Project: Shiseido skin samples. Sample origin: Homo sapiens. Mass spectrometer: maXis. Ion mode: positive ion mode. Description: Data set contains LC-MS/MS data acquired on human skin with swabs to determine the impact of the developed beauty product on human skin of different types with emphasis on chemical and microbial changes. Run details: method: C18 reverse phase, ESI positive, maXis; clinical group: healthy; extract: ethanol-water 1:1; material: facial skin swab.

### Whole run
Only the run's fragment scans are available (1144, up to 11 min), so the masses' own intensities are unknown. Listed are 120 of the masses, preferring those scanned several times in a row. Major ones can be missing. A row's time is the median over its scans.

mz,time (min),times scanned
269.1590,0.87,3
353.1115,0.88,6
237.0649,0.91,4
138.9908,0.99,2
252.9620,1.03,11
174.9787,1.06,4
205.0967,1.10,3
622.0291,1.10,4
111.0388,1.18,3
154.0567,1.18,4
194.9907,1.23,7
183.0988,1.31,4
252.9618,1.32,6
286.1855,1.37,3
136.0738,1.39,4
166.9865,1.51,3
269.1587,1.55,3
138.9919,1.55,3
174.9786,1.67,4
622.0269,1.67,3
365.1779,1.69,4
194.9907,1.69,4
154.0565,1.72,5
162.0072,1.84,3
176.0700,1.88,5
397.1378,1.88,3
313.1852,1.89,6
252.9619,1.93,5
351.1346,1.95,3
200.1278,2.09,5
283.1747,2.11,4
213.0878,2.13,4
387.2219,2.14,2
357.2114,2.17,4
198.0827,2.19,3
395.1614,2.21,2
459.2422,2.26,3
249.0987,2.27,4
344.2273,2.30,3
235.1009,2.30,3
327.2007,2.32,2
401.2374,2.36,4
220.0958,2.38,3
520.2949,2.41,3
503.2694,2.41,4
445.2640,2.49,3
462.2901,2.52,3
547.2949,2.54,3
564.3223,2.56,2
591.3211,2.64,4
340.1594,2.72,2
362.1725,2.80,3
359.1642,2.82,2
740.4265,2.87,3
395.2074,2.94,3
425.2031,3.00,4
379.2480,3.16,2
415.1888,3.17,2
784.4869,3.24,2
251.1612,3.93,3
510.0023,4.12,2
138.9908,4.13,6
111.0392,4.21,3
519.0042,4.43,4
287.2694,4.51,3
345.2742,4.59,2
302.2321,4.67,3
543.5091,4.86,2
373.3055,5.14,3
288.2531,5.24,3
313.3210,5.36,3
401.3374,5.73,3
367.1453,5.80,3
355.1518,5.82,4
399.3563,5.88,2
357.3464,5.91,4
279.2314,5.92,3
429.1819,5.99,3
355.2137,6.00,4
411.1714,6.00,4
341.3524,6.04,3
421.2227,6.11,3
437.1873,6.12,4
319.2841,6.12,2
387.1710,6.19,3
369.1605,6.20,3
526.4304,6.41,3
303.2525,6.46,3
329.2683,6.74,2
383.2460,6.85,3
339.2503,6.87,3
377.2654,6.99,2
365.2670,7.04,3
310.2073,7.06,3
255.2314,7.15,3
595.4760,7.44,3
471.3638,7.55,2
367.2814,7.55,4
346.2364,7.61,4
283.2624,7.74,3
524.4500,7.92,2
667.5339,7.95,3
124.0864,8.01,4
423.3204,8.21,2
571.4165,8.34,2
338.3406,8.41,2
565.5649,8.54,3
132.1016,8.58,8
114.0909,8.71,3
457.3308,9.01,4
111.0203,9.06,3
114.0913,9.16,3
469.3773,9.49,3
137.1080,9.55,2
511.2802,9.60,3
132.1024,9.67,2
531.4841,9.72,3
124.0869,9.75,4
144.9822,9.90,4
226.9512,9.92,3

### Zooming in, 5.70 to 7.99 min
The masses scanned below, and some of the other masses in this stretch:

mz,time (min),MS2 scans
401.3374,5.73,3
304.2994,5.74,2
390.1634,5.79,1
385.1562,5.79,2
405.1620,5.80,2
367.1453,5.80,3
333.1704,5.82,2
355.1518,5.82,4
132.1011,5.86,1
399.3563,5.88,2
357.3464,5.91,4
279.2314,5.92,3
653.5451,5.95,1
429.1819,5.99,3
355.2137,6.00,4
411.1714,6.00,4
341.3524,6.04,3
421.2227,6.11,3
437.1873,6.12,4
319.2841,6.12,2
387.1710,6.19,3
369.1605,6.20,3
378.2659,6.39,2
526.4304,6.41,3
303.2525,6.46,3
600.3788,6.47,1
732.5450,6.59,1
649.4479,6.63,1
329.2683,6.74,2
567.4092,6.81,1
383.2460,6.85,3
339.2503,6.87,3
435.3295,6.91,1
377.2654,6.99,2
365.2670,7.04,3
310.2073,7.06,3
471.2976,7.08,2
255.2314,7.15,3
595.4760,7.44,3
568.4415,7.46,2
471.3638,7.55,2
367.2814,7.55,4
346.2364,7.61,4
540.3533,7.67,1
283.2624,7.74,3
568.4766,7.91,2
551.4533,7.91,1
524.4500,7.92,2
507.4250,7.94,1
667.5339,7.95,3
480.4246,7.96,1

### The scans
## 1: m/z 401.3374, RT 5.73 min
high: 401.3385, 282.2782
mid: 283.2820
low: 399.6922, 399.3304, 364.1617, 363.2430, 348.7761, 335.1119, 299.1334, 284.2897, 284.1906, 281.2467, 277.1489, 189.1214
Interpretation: Tentatively CCCCCCCCCCCCCCCC(=O)NCCN(CCO)CC(=O)O or a related isomer (C22H44N2O4, [M+H]+). Estimated probability 0.62. Class: Carboxylic acids and derivatives. This scan alone may not settle the call.
Assigned peaks:
- 401.3385: precursor
- 282.2782: C18H36NO+ (loss of C4H9NO3)

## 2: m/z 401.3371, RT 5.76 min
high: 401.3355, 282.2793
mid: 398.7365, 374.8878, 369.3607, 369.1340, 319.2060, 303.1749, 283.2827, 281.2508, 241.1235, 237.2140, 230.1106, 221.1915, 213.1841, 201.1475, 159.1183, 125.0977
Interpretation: Tentatively CCCCCCCCCCCCCCCC(=O)NCCN(CCO)CC(=O)O or a related isomer (C22H44N2O4, [M+H]+). Estimated probability 0.57. Class: Carboxylic acids and derivatives. This scan alone may not settle the call.
Assigned peaks:
- 401.3355: precursor
- 282.2793: C18H36NO+ (loss of C4H9NO3)
- 281.2508: C18H33O2+ (loss of C4H12N2O2)
- 213.1841: C13H25O2+ (loss of C9H20N2O2)
- 201.1475: C11H21O3+
- 159.1183: C12H15+
- 125.0977: C8H13O+

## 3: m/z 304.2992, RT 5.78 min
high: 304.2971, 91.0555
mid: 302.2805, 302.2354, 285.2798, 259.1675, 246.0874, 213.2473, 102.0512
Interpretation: Composition C21H38N+; not identified further. This scan alone may not settle the call.

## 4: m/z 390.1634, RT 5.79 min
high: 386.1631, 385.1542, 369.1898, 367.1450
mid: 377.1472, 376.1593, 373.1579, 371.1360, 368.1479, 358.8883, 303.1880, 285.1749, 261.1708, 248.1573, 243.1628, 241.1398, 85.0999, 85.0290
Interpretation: Low-mass fragments fit 85.0999 C6H13+, 85.0290 C4H5O2+. Formula: undetermined. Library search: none.

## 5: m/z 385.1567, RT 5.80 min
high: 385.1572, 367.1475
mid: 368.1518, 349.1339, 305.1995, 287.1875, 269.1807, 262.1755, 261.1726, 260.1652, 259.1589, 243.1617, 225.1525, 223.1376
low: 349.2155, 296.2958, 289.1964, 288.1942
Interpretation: Losses from the precursor: H2O to 367.1475, 2 H2O to 349.1339, SO3 to 305.1995. Ranked ion formulas (unconfirmed): C21H25N2O3S+, score 0.32. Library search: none.

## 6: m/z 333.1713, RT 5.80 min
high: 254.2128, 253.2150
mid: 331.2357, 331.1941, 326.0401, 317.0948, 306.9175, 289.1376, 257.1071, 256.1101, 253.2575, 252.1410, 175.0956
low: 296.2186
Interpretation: Tentatively C12-ae1s (tentative), CCCCCCCCCCCCOCCOS(=O)(=O)O or a related isomer (C14H30O5S, [M+Na]+). Estimated probability 0.59. Class: Organic sulfuric acids and derivatives. This scan alone may not settle the call.
Assigned peaks:
- 253.2150: C14H30NaO2+ (loss of SO3)
- 175.0956: C8H15O4+

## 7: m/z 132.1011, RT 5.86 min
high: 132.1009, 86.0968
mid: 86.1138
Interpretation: C6H14NO2+; most likely C6H13NO2 as [M+H]+. No structure assigned. This scan alone may not settle the call. Estimated probability 0.82.
Chance of each structure for C6H13NO2 [M+H]+:
- Isoleucine, CCC(C)C(N)C(=O)O, p=0.21
- Leucine, CC(C)CC(N)C(=O)O, p=0.03
- none of these, p=0.76
Assigned peaks:
- 132.1009: precursor
- 86.0968: C5H12N+ (loss of CH2O2)

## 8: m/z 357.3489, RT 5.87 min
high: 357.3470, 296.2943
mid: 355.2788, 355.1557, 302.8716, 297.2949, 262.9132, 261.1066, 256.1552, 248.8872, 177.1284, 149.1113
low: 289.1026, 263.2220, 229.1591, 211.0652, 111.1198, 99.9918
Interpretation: Tentatively 3-(hexadecanoylamino)-N,N-dimethylpropan-1-amine oxide, CCCCCCCCCCCCCCCC(=O)NCCC[N+](C)(C)[O-] or a related isomer (C21H44N2O2, [M+H]+). This scan alone may not settle the call. Estimated probability 0.56.
Assigned peaks:
- 357.3470: precursor
- 296.2943: C19H38NO+ (loss of C2H7NO)
- 177.1284: C12H17O+

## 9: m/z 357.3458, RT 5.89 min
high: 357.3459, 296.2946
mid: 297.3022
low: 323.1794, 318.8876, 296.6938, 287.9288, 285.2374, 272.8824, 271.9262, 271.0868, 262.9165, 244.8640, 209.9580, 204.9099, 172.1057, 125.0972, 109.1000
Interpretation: Tentative composition C21H45N2O2+. Estimated probability 0.54.
Chance of each structure for C21H44N2O2 [M+H]+:
- 3-(hexadecanoylamino)-N,N-dimethylpropan-1-amine oxide, CCCCCCCCCCCCCCCC(=O)NCCC[N+](C)(C)[O-], p=0.13
- N-[3-(2-hydroxyethylamino)propyl]hexadecanamide, CCCCCCCCCCCCCCCC(=O)NCCCNCCO, p=0.08
- N-[2-(2-hydroxyethylamino)ethyl]heptadecanamide, CCCCCCCCCCCCCCCCC(=O)NCCNCCO, p=0.06
- none of these, p=0.73
Assigned peaks:
- 357.3459: precursor
- 296.2946: C19H38NO+ (loss of C2H7NO)

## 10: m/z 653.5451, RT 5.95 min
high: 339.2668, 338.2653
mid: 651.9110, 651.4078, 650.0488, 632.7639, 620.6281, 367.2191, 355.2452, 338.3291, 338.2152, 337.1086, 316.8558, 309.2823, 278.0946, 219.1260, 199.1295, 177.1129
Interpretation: Tentatively N,N-bis(2-hydroxyethyl)tetradecanamide, CCCCCCCCCCCCCC(=O)N(CCO)CCO or a related isomer (C18H37NO3, [2M+Na]+). Estimated probability 0.68. Class: Fatty Acyls. This ion alone may not settle the call.
Assigned peaks:
- 309.2823: C20H37O2+
- 199.1295: C9H20NaO3+

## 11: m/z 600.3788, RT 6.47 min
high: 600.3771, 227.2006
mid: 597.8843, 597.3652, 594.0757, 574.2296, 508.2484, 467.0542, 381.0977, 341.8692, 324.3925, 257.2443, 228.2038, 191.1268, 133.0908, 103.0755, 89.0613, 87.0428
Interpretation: Low-mass fragments fit 89.0613 C4H9O2+, 87.0428 C4H7O2+. Formula: undetermined. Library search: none.

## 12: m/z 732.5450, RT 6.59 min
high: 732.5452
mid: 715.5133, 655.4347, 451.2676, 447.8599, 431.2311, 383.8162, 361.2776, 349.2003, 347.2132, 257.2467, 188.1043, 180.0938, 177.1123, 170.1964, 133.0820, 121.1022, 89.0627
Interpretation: Tentative composition C36H78NO13+.

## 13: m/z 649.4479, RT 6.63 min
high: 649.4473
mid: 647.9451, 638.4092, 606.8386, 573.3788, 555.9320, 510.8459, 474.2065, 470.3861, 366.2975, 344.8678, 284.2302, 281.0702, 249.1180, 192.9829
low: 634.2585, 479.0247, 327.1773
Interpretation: Tentative composition C32H66NaO11+. This ion alone may not settle the call.

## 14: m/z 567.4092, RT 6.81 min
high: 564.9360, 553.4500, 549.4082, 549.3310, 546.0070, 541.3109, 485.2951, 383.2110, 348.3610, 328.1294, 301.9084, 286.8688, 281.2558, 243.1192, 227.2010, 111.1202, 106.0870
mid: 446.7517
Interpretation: Tentative composition C29H59O10+. This scan alone may not settle the call. Much of the strong signal is not assigned to this ion.

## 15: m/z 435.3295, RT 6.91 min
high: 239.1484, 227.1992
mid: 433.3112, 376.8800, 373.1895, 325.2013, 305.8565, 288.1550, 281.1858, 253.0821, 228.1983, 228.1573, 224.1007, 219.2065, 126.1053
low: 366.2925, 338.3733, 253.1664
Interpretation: Tentative composition C23H47O7+. This ion alone may not settle the call. Estimated probability 0.81.
Assigned peaks:
- 253.1664: C11H25O6+ (loss of C12H22O)
- 239.1484: C10H23O6+ (loss of C13H24O)
- 227.1992: C14H27O2+

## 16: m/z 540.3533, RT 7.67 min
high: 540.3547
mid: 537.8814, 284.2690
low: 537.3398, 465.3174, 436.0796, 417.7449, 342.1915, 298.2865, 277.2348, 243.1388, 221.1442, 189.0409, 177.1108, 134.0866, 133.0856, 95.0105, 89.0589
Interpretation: Losses from the precursor: C2H5NO2 to 465.3174. Low-mass fragments fit 89.0589 C4H9O2+. Formula: undetermined. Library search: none.

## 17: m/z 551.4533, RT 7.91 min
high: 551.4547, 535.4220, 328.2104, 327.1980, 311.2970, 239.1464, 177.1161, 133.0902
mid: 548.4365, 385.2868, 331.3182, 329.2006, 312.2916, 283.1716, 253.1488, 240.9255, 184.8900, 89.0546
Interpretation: Tentative composition C30H63O8+. This ion alone may not settle the call. Much of the strong signal is not assigned to this ion.

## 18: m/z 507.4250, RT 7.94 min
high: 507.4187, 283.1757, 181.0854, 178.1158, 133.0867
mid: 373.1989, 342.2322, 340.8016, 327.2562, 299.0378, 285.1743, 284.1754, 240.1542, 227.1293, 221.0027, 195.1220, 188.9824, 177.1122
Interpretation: Tentative composition C28H59O7+. Estimated probability 0.58.
Chance of each structure for C28H58O7 [M+H]+:
- CCCCCCCCCCCCCCCCOCCOCCOCCOCCOCCOCCO, p=0.38
- none of these, p=0.62
Assigned peaks:
- 283.1757: C12H27O7+
- 227.1293: C12H19O4+
- 195.1220: C8H19O5+
- 181.0854: C10H13O3+

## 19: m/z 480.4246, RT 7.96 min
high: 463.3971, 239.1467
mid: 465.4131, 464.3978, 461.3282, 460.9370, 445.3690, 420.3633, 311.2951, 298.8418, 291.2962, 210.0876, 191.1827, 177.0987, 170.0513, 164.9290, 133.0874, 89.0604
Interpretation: C26H58NO6+; most likely C26H54O6 as [M+NH4]+. No structure assigned. Estimated probability 0.86. Class: Organooxygen compounds. This scan alone may not settle the call.
Chance of each structure for C26H54O6 [M+NH4]+:
- 2-[2-[2-[2-(2-hexadecoxyethoxy)ethoxy]ethoxy]ethoxy]ethanol, CCCCCCCCCCCCCCCCOCCOCCOCCOCCOCCO, p=0.37
- none of these, p=0.63
Assigned peaks:
- 463.3971: C26H55O6+ (loss of NH3)
- 239.1467: C10H23O6+

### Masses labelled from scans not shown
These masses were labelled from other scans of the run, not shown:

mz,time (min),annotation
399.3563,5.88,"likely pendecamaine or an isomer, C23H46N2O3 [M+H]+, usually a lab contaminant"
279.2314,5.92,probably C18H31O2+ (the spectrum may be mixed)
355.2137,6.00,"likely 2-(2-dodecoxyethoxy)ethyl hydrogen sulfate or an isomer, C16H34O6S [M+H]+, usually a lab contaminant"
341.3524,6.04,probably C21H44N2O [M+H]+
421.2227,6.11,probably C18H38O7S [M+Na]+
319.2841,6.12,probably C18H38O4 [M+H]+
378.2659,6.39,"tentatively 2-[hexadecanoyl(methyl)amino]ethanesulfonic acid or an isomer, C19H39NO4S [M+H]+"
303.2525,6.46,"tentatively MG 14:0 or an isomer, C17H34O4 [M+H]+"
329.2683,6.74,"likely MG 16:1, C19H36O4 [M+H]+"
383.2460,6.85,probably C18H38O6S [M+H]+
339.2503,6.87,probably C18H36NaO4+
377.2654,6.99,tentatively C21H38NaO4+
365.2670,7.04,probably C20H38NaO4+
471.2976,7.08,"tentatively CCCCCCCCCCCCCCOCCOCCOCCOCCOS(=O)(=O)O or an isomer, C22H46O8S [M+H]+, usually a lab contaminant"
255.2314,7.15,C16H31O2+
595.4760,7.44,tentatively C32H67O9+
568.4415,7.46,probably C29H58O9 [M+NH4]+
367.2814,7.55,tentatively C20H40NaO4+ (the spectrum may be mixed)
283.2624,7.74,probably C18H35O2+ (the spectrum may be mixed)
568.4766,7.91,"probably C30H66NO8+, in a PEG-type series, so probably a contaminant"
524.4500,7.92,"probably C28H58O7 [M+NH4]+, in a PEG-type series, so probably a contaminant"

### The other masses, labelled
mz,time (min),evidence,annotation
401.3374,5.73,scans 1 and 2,"tentatively CCCCCCCCCCCCCCCC(=O)NCCN(CCO)CC(=O)O or an isomer, C22H44N2O4 [M+H]+, usually a lab contaminant"
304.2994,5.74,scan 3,probably C21H38N+
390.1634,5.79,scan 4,no label
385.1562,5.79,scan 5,no label
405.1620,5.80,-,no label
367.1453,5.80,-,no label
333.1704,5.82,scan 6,"tentatively C12-ae1s (tentative) or an isomer, C14H30O5S [M+Na]+, usually a lab contaminant"
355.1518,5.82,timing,"probably [M+2Na-H]+ of the molecule that gives 333.1704 (tentatively C12-ae1s (tentative) or an isomer), usually a lab contaminant"
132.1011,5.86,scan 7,probably C6H13NO2 [M+H]+
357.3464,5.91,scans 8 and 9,"tentatively 3-(hexadecanoylamino)-N,N-dimethylpropan-1-amine oxide or an isomer, C21H44N2O2 [M+H]+, usually a lab contaminant"
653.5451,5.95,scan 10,"tentatively N,N-bis(2-hydroxyethyl)tetradecanamide or an isomer, C18H37NO3 [2M+Na]+, usually a lab contaminant"
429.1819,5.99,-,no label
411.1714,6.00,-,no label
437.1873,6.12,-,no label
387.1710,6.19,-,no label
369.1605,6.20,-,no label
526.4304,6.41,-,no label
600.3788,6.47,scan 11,no label
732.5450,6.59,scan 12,tentatively C36H78NO13+
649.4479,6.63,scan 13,tentatively C32H66NaO11+
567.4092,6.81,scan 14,tentatively C29H59O10+ (the spectrum may be mixed)
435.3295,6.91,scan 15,tentatively C23H47O7+
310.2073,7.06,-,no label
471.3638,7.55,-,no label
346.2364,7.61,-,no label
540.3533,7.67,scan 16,no label
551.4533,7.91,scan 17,tentatively C30H63O8+ (the spectrum may be mixed)
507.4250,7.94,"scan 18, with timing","probably [M+H]+ of the molecule that gives 524.4500 (C28H58O7), in a PEG-type series, so probably a contaminant"
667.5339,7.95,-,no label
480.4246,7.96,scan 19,"probably C26H54O6 [M+NH4]+, in a PEG-type series, so probably a contaminant"

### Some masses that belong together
- At 5.82 min, 2 masses probably come from one molecule, tentatively C12-ae1s (tentative) or an isomer (C14H30O5S), usually a lab contaminant: 333.1704 [M+Na]+ and 355.1518 [M+2Na-H]+.
- At 7.92 min, 2 masses probably come from one molecule, C28H58O7, in a PEG-type series, so probably a contaminant: 524.4500 [M+NH4]+ and 507.4250 [M+H]+.